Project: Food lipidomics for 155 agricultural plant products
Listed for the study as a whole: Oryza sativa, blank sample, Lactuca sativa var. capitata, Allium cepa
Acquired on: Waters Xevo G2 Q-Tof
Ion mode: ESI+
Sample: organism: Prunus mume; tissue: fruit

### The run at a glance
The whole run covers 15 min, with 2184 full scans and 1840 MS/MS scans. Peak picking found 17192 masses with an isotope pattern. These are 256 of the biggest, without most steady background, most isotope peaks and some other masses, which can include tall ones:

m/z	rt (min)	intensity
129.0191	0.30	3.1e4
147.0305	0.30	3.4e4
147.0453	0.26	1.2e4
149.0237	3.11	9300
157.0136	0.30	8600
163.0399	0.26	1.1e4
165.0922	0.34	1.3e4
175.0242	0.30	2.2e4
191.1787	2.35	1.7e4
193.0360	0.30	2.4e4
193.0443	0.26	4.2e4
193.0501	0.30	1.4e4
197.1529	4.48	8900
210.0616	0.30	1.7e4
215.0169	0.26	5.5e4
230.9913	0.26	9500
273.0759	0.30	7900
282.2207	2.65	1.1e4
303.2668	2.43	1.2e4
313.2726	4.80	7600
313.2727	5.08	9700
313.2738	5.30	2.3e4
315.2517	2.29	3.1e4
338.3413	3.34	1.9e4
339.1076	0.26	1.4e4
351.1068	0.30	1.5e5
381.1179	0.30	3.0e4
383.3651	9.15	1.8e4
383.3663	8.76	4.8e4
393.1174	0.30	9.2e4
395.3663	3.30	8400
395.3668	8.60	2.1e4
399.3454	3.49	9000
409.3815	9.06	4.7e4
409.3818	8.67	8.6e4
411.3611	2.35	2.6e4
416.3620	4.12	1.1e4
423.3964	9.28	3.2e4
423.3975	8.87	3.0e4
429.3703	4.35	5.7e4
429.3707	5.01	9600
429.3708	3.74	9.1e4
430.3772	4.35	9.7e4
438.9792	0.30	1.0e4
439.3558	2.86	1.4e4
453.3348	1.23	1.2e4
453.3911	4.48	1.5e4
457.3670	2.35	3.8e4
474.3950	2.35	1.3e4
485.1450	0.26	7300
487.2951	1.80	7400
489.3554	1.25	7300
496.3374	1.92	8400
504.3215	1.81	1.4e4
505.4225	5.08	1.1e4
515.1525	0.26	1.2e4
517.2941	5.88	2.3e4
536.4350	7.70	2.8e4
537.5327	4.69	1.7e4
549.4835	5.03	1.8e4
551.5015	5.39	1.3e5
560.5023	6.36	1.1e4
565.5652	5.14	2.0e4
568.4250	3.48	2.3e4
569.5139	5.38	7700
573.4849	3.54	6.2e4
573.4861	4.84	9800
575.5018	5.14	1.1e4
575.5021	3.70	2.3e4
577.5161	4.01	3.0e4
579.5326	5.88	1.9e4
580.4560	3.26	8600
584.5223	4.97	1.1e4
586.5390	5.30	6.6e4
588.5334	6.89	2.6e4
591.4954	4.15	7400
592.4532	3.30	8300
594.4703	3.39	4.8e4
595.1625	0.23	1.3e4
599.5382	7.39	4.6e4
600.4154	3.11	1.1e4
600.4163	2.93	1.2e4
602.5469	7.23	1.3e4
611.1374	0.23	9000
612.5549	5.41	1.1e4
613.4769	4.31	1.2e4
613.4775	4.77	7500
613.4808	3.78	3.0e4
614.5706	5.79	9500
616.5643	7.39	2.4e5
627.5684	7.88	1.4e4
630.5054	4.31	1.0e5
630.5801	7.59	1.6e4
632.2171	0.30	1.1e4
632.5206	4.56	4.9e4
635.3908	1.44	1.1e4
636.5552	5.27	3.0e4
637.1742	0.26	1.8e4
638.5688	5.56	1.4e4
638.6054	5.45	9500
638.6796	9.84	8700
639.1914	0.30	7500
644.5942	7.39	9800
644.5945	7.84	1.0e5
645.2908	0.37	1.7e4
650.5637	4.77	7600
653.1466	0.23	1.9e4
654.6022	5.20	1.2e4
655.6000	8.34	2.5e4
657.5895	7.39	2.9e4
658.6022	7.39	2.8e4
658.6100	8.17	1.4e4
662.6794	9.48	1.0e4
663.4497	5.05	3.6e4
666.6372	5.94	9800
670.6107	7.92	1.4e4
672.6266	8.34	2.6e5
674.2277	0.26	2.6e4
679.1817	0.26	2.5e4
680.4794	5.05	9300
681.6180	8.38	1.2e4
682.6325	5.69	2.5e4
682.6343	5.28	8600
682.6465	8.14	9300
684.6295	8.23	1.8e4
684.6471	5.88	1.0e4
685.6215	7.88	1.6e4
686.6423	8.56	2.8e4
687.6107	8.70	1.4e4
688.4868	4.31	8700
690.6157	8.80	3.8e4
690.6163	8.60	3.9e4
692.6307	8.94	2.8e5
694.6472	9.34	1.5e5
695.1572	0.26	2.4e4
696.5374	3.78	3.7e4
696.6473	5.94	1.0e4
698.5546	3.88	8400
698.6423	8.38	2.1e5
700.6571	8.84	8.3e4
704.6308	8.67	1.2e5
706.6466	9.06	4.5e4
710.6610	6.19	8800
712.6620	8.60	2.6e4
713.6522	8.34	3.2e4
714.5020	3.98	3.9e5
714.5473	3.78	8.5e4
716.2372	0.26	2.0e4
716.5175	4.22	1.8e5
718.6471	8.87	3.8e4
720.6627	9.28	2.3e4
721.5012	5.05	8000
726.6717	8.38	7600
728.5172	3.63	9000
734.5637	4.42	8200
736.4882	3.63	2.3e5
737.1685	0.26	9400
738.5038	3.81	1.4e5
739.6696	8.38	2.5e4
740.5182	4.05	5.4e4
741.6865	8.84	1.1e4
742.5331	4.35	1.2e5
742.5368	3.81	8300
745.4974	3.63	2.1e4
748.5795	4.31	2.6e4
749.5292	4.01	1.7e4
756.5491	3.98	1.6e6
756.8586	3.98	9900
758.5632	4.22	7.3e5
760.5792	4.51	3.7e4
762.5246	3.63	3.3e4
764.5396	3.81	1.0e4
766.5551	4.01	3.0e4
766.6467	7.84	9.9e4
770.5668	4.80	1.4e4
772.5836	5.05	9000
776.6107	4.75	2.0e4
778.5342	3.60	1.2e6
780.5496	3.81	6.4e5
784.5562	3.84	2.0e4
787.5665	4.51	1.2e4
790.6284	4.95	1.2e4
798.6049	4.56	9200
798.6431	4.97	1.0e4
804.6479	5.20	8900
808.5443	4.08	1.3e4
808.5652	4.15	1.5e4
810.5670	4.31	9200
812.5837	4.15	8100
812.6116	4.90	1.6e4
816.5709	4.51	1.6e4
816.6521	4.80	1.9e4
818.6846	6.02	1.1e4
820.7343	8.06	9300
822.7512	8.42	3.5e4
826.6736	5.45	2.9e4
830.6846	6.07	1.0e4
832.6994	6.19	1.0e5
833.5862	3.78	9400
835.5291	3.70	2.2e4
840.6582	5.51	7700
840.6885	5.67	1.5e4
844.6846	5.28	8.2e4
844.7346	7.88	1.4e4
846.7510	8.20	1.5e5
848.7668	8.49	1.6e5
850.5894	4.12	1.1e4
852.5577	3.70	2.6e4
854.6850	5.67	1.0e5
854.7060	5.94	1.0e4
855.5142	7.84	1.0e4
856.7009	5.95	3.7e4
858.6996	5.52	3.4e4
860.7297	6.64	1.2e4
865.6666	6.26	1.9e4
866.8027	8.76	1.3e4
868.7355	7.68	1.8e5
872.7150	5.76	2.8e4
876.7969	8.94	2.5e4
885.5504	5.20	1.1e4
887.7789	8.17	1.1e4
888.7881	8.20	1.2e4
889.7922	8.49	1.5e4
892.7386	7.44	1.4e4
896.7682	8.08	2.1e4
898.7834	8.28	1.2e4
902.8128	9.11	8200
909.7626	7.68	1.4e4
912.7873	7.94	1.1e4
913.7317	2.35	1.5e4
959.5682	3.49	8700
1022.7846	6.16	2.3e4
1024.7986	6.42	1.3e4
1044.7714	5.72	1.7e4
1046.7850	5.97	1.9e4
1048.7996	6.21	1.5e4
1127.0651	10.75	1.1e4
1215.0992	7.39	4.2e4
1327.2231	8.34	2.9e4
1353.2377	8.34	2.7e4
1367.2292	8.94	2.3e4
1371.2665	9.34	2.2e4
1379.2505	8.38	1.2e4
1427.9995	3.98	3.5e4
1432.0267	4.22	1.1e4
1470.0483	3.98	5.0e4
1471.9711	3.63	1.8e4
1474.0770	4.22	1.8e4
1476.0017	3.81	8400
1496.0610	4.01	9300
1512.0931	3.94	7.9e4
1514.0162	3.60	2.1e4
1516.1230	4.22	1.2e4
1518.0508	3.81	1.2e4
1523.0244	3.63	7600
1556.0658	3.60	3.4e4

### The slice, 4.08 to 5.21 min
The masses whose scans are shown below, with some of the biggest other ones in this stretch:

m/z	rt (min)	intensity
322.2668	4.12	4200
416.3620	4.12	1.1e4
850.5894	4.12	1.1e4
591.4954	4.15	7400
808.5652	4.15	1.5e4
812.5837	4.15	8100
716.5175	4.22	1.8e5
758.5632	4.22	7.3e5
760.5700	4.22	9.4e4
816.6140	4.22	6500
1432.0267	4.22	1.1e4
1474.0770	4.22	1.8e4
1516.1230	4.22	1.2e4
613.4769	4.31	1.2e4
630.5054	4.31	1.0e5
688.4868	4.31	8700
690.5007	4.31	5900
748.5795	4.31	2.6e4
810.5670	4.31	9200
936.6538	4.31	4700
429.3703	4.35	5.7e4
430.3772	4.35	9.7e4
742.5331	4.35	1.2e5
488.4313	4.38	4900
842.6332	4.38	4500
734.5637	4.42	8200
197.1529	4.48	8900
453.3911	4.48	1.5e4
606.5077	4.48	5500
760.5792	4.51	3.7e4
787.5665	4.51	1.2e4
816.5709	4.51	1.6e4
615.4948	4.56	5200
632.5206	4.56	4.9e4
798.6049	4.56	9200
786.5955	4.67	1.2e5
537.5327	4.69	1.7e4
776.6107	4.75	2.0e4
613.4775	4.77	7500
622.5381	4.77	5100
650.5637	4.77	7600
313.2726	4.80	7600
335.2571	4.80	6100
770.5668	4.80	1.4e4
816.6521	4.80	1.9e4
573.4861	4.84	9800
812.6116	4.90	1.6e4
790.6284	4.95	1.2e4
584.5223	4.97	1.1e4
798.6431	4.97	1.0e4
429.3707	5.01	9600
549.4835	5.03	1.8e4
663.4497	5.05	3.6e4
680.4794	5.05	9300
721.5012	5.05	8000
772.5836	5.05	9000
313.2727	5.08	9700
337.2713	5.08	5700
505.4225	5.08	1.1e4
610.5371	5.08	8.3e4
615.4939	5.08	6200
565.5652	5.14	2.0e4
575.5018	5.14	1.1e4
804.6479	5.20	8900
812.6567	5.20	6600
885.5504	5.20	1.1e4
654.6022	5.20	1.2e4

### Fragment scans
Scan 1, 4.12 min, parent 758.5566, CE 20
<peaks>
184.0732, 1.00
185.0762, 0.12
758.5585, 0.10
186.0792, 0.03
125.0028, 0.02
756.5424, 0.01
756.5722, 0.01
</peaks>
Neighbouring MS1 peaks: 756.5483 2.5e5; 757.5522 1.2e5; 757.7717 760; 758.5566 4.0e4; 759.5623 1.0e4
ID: Probably PC 34:3, C42H78NO8P, as [M+H]+. What was isolated is the M+2 isotope of that ion. Estimated probability 0.87.

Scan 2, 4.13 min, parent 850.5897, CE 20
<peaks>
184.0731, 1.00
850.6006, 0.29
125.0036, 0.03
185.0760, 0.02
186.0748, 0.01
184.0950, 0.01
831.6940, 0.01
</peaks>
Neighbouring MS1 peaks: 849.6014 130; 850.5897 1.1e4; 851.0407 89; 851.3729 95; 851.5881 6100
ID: Probably PC 40:6;O, C48H84NO9P, as [M+H]+. Estimated probability 0.84.

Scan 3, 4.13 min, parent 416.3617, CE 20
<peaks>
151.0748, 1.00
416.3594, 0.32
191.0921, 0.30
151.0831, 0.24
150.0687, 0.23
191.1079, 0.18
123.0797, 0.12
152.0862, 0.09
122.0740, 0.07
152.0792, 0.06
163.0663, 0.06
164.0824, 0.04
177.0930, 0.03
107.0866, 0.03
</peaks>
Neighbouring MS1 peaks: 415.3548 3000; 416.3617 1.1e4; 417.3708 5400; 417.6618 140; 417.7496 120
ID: Ranked ion formulas (unconfirmed): C26H46N3O+, score 0.09.

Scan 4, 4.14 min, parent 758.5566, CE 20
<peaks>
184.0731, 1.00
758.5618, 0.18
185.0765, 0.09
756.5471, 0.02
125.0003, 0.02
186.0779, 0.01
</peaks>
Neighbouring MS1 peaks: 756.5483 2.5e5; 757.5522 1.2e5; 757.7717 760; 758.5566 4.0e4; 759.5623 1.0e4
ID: Probably PC 34:3, C42H78NO8P, as [M+H]+. What was isolated is the M+2 isotope of that ion. Estimated probability 0.87.

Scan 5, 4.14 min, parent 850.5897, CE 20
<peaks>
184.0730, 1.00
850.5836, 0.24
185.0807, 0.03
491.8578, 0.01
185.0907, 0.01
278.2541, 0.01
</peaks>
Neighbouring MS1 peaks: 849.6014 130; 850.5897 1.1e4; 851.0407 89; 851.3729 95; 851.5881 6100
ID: Probably PC 40:6;O, C48H84NO9P, as [M+H]+. Estimated probability 0.81.

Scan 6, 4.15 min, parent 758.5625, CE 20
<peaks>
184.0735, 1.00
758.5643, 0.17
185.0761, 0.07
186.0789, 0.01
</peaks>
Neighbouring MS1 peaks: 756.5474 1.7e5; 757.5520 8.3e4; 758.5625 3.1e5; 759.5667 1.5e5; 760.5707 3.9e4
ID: Tentatively the lipid PC 34:2 (C42H80NO8P, [M+H]+). Estimated probability 0.54.

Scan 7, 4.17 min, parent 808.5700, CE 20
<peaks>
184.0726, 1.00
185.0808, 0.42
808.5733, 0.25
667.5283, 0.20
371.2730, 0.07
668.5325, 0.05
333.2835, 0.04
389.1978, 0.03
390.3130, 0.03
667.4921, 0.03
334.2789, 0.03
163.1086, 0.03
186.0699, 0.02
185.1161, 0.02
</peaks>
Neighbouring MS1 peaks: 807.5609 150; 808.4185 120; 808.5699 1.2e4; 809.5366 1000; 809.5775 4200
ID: Likely formula C42H82NO11P ([M+H]+, ion C42H83NO11P+). Estimated probability 0.80. Class: Glycerophospholipids. This scan alone may not settle the call.

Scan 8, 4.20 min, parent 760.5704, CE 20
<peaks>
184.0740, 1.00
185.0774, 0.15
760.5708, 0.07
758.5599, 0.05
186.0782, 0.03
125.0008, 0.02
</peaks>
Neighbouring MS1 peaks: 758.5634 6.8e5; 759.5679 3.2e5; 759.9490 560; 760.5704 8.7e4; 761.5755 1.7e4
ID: Probably PC 34:2, C42H80NO8P, as [M+H]+. What was isolated is the M+2 isotope of that ion. Estimated probability 0.76.

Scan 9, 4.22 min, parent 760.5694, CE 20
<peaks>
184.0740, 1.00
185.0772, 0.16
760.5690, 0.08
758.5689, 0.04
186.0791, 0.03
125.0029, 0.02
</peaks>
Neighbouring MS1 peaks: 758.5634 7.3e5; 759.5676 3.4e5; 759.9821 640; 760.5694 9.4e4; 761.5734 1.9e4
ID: Probably PC 34:2, C42H80NO8P, as [M+H]+. What was isolated is the M+2 isotope of that ion. Estimated probability 0.87.

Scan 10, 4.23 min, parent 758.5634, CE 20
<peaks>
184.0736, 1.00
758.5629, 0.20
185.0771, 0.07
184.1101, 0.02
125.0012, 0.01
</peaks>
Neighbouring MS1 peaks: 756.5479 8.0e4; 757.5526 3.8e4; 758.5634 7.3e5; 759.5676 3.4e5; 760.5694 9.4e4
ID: Tentatively the lipid PC 34:2 (C42H80NO8P, [M+H]+). Estimated probability 0.54.

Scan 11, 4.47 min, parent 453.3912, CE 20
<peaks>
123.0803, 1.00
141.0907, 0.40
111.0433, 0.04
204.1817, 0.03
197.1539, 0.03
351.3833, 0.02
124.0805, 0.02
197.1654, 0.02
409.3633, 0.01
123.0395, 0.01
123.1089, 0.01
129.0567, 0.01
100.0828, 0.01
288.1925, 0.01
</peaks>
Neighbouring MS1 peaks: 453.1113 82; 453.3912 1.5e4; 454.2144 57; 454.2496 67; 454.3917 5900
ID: Ranked ion formulas (unconfirmed): C28H53O4+, score 0.88. If right, neutral C28H52O4, [M+H]+. Under C28H53O4+: fragments: 141.0907 C8H13O2+, 123.0803 C8H11O+.

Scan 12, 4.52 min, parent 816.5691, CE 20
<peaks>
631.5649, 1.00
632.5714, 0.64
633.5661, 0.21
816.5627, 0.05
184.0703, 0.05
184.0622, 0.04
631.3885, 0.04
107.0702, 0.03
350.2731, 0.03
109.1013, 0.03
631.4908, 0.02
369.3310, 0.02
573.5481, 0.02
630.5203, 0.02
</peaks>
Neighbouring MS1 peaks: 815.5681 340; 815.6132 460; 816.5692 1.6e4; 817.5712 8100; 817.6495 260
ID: Peaks explained: 633.5661 C37H77O7+, 632.5714 C37H79NO4P+, 631.5649 C41H75O4+. phosphatidylserine; PS 38:2; C44H82NO10P; [M+H]+.

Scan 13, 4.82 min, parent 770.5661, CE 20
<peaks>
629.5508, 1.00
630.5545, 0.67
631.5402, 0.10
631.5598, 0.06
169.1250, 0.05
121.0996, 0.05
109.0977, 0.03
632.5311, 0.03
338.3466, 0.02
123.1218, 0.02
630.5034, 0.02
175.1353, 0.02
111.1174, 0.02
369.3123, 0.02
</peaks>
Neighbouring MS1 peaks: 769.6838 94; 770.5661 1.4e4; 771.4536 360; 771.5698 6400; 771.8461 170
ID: Peaks explained: 631.5402 C37H76O5P+, 629.5508 C41H73O4+. phosphatidylethanolamine; PE 38:3; C43H80NO8P; [M+H]+.

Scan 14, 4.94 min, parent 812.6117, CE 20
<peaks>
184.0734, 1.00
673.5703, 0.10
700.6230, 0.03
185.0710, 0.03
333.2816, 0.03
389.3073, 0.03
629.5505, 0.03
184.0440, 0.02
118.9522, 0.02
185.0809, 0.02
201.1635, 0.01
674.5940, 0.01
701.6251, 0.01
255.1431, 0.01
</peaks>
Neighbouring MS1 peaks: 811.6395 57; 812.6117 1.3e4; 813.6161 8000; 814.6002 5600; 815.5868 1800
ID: Peaks explained: 673.5703 C43H78O3P+, 184.0734 C5H15NO4P+. Lipid: PC 38:3 (C46H86NO8P, [M+H]+).

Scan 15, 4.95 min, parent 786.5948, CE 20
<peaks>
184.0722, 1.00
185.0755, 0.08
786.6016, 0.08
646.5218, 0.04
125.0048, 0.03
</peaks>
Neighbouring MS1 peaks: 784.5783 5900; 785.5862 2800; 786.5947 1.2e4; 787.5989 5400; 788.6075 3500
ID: Composition C44H85NO8P+; not identified further. Estimated probability 0.94. Class: Glycerophospholipids.

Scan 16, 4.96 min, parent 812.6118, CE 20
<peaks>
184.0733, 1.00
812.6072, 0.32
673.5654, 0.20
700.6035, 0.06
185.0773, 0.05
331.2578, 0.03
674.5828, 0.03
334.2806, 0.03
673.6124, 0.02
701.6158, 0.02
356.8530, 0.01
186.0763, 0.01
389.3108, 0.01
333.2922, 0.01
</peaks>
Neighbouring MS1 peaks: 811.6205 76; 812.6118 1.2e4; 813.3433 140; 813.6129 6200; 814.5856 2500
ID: Fragment formulas: 673.5654 C43H78O3P+, 184.0733 C5H15NO4P+. phosphatidylcholine; PC 38:3; C46H86NO8P; [M+H]+.

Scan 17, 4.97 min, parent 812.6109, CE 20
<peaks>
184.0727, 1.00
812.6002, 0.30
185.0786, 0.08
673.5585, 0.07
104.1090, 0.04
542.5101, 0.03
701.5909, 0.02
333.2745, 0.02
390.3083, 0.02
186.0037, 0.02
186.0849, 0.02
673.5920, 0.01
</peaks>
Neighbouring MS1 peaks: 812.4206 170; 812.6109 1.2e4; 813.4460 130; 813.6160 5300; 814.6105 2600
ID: Lipid: PC 38:3 (C46H86NO8P, [M+H]+). Only the total of carbons and double bonds is known.

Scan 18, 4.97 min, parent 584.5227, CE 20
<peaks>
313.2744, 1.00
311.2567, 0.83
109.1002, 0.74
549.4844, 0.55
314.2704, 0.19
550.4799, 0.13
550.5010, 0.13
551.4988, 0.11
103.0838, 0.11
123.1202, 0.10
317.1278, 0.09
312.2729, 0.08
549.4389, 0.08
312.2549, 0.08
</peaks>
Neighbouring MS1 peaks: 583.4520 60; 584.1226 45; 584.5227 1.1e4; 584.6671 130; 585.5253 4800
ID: Fragment formulas: 313.2744 C19H37O3+, 311.2567 C19H35O3+. Lipid: DG 16:0_16:1 (C35H66O5, [M+NH4]+).

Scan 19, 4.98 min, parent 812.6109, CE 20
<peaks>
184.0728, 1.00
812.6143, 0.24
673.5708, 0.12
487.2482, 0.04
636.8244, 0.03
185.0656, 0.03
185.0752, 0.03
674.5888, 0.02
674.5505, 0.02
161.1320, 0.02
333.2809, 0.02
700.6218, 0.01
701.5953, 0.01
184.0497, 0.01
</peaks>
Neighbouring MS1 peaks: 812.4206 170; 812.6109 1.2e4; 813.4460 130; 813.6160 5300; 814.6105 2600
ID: Fragments: 673.5708 C43H78O3P+, 184.0728 C5H15NO4P+. Fragments are those of a phosphatidylcholine. Mass fits PC 38:3, C46H86NO8P, as [M+H]+. Sum composition; the individual chains are not resolved.

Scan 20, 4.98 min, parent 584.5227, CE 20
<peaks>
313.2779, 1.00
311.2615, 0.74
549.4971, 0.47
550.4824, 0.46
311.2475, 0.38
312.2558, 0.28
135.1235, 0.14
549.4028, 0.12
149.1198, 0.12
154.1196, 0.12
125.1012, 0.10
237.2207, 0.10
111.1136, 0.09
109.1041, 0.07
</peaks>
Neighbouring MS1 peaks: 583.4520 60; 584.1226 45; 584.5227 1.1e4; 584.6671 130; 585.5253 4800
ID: Fragments: 550.4824 C34H64NO4+, 237.2207 C16H29O+. Composition C35H70NO5+; not identified further. Estimated probability 0.97. Class: Glycerolipids.

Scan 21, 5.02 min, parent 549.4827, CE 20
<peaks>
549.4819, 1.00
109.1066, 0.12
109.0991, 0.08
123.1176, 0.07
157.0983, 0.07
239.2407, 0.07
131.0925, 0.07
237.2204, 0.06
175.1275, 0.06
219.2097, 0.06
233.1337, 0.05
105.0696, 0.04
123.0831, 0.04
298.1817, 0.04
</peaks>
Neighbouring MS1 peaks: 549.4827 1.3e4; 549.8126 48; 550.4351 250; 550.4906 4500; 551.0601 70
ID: Fragments with one fitting formula: 123.1176 C9H15+, 105.0696 C8H9+.

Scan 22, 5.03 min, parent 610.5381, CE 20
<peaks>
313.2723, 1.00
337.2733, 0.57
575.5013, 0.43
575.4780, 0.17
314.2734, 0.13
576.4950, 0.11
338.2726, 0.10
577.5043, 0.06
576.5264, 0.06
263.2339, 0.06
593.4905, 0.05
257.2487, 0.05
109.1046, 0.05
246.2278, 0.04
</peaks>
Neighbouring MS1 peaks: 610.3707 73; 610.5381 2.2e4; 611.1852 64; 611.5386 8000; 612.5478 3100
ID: Peaks explained: 575.5013 C37H67O4+, 337.2733 C21H37O3+, 313.2723 C19H37O3+. The fragments point to diacylglycerol: DG 16:0_18:2, C37H68O5, [M+NH4]+.

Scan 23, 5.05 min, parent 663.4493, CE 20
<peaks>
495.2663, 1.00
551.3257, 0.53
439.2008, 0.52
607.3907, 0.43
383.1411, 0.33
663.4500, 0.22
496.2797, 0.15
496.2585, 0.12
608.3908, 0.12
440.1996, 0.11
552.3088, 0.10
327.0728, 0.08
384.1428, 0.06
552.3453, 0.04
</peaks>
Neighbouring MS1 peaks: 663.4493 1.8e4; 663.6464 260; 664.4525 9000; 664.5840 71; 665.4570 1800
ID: Assigned ions: 607.3907 C38H56O4P+, 551.3257 C34H48O4P+, 495.2663 C30H40O4P+, 383.1411 C22H24O4P+. Putatively Tris(2,4-di-tert-butylphenyl)phosphate (C42H63O4P, [M+H]+): CC(C)(C)c1ccc(OP(=O)(Oc2ccc(C(C)(C)C)cc2C(C)(C)C)Oc2ccc(C(C)(C)C)cc2C(C)(C)C)c(C(C)(C)C)c1. (Organic acids and derivatives / Organic phosphoric acids and derivatives)

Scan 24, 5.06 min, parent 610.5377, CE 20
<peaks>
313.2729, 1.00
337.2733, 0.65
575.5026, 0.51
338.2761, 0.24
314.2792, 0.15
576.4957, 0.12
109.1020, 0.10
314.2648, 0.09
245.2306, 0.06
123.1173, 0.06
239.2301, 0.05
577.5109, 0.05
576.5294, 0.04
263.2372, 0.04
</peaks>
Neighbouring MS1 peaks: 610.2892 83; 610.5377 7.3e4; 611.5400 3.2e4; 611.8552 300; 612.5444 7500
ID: Assigned ions: 575.5026 C37H67O4+, 337.2733 C21H37O3+, 313.2729 C19H37O3+. DG 16:0_18:2, C37H68O5, [M+NH4]+; diacylglycerol by its class-specific fragments.

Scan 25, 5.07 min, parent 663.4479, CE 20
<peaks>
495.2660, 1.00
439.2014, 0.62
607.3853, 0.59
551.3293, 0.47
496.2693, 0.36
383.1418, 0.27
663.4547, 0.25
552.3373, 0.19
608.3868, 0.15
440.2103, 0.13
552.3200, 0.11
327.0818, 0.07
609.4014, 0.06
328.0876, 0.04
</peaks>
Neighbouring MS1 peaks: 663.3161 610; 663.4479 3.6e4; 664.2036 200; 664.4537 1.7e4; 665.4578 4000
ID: Peaks explained: 495.2660 C30H40O4P+, 439.2014 C26H32O4P+. Putatively Tris(2,4-di-tert-butylphenyl)phosphate (C42H63O4P, [M+H]+): c1c(C(C)(C)C)ccc(OP(=O)(Oc2ccc(C(C)(C)C)cc2C(C)(C)C)Oc2ccc(C(C)(C)C)cc2C(C)(C)C)c1C(C)(C)C. (Organic acids and derivatives / Organic phosphoric acids and derivatives)

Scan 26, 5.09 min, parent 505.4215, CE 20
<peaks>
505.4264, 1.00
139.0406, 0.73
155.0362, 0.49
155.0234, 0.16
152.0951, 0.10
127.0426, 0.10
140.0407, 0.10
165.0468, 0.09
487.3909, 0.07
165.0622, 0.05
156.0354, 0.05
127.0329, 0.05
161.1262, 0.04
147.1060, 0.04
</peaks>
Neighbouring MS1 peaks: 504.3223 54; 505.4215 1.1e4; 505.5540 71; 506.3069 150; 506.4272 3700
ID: Tentative composition C32H57O4+. This scan alone may not settle the call. Much of the strong signal is not assigned to this ion.

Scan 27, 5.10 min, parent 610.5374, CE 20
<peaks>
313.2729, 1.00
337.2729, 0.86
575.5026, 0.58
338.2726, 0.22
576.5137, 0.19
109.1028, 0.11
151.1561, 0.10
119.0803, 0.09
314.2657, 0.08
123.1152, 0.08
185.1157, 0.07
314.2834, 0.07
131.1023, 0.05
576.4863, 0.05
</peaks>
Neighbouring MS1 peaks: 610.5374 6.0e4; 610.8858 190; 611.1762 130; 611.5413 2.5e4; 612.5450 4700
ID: Assigned product ions: 575.5026 C37H67O4+, 337.2729 C21H37O3+, 314.2834 C22H36N+, 313.2729 C19H37O3+. diacylglycerol; DG 16:0_18:2; C37H68O5; [M+NH4]+. Chain lengths come from the fragments; sn-positions and double-bond positions are open.

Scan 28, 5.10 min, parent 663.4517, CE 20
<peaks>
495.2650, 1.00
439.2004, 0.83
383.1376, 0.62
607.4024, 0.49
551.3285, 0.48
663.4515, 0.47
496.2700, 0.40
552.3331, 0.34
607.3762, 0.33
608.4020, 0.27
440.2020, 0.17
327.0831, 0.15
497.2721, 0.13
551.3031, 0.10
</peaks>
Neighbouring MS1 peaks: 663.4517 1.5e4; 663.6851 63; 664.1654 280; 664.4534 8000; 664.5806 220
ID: Peaks explained: 551.3285 C34H48O4P+, 495.2650 C30H40O4P+. Level 2: Tris(2,4-di-tert-butylphenyl)phosphate | C42H63O4P | [M+H]+ | CC(C)(C)c1ccc(OP(=O)(Oc2ccc(C(C)(C)C)cc2C(C)(C)C)Oc2ccc(C(C)(C)C)cc2C(C)(C)C)c(C(C)(C)C)c1. Belongs to Organic acids and derivatives > Organic phosphoric acids and derivatives.

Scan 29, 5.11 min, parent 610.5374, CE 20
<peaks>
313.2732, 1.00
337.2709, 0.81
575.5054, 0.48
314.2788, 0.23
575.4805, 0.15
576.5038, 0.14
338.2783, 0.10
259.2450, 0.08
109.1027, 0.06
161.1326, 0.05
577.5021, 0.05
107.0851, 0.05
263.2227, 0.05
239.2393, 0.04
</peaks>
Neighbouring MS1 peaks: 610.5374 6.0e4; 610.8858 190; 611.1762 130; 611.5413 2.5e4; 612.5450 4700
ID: Assigned ions: 575.5054 C37H67O4+, 313.2732 C19H37O3+, 161.1326 C12H17+. Fragments are those of a diacylglycerol. Mass fits DG 16:0_18:2, C37H68O5, as [M+NH4]+.

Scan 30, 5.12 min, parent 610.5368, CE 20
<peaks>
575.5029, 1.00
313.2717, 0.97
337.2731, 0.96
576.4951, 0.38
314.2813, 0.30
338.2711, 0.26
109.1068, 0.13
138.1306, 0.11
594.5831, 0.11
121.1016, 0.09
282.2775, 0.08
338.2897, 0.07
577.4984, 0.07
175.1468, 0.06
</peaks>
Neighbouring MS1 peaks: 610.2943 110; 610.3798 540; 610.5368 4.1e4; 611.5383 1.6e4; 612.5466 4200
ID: Fragment formulas: 575.5029 C37H67O4+, 337.2731 C21H37O3+. diacylglycerol; DG 16:0_18:2; C37H68O5; [M+NH4]+.

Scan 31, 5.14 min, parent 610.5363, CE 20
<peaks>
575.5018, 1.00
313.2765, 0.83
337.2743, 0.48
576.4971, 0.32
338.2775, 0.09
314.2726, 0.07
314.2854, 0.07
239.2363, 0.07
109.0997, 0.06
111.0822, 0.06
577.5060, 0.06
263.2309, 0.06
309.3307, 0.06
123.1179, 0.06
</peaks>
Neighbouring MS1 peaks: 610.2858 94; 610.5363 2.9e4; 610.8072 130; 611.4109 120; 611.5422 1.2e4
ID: Assigned ions: 576.4971 C36H66NO4+, 575.5018 C37H67O4+, 337.2743 C21H37O3+, 314.2854 C22H36N+. Composition C37H72NO5+; not identified further. Estimated probability 1.00. Class: Glycerolipids.

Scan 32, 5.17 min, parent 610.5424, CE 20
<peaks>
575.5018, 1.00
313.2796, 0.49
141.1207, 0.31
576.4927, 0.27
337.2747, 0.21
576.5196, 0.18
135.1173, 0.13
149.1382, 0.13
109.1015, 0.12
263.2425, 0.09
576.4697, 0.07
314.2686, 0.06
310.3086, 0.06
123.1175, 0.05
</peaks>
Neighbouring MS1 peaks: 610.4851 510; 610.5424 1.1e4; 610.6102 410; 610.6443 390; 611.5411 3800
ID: Fragments with one fitting formula: 135.1173 C10H15+, 123.1175 C9H15+, 109.1015 C8H13+.

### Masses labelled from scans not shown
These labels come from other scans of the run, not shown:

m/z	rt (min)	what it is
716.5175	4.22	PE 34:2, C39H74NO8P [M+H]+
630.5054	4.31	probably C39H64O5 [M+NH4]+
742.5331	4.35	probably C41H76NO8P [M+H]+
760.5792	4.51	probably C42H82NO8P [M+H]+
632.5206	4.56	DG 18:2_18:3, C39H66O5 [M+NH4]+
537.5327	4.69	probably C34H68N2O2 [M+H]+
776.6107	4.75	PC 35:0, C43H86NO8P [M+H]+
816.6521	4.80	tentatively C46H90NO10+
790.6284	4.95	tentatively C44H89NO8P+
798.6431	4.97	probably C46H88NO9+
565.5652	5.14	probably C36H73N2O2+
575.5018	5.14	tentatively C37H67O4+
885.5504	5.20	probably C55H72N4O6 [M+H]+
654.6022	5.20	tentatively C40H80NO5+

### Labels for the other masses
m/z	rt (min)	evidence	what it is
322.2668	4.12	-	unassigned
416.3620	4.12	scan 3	unassigned
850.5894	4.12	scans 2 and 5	likely PC 40:6;O, C48H84NO9P [M+H]+
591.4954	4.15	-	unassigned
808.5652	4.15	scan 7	probably C42H82NO11P [M+H]+
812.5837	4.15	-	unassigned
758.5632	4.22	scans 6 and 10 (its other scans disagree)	tentatively PC 34:2, C42H80NO8P [M+H]+
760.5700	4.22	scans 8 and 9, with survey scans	probably an isotope peak of 758.5632
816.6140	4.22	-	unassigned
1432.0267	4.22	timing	probably [2M+H]+ of the molecule that gives 716.5175 (PE 34:2)
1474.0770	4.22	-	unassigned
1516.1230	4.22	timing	probably [2M+H]+ of the molecule that gives 758.5632 (tentatively PC 34:2)
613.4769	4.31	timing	probably [M+H]+ of the molecule that gives 630.5054 (C39H64O5)
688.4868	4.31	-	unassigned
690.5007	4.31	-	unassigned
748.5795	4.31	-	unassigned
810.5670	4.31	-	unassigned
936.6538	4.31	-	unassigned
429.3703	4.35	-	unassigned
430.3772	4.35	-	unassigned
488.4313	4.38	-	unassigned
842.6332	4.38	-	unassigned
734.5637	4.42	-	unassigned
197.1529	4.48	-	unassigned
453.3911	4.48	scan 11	unassigned
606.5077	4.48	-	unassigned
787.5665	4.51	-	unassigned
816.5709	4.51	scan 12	PS 38:2, C44H82NO10P [M+H]+
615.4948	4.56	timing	probably [M+H]+ of the molecule that gives 632.5206 (DG 18:2_18:3)
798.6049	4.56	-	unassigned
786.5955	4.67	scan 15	C44H85NO8P+
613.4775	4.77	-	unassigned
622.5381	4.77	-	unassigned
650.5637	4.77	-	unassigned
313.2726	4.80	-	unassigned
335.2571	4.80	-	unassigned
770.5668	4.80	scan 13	PE 38:3, C43H80NO8P [M+H]+
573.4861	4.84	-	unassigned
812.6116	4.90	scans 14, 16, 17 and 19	PC 38:3, C46H86NO8P [M+H]+
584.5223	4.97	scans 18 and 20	DG 16:0_16:1, C35H66O5 [M+NH4]+
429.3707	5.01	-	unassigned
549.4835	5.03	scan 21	unassigned
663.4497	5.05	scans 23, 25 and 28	putatively Tris(2,4-di-tert-butylphenyl)phosphate, C42H63O4P [M+H]+, usually a lab contaminant
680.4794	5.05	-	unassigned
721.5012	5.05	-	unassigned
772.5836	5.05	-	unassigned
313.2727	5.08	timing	probably an in-source fragment of the molecule that gives 610.5371 (DG 16:0_18:2)
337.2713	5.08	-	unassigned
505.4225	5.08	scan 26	tentatively C32H57O4+ (the spectrum may be mixed)
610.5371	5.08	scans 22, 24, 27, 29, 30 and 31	DG 16:0_18:2, C37H68O5 [M+NH4]+
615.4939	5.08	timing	probably [M+Na]+ of the molecule that gives 610.5371 (DG 16:0_18:2)
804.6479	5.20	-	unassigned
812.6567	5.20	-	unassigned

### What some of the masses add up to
- At 4.22 min, 2 masses probably come from one molecule, PE 34:2 (C39H74NO8P): 716.5175 [M+H]+ and 1432.0267 [2M+H]+.
- At 4.22 min, 2 masses probably come from one molecule, tentatively PC 34:2 (C42H80NO8P): 758.5632 [M+H]+ and 1516.1230 [2M+H]+.
- At 4.31 min, 2 masses probably come from one molecule, C39H64O5: 630.5054 [M+NH4]+ and 613.4769 [M+H]+.
- At 4.56 min, 2 masses probably come from one molecule, DG 18:2_18:3 (C39H66O5): 632.5206 [M+NH4]+ and 615.4948 [M+H]+.
- At 5.08 min, 3 masses probably come from one molecule, DG 16:0_18:2 (C37H68O5): 610.5371 [M+NH4]+, 615.4939 [M+Na]+ and 313.2727 fragment.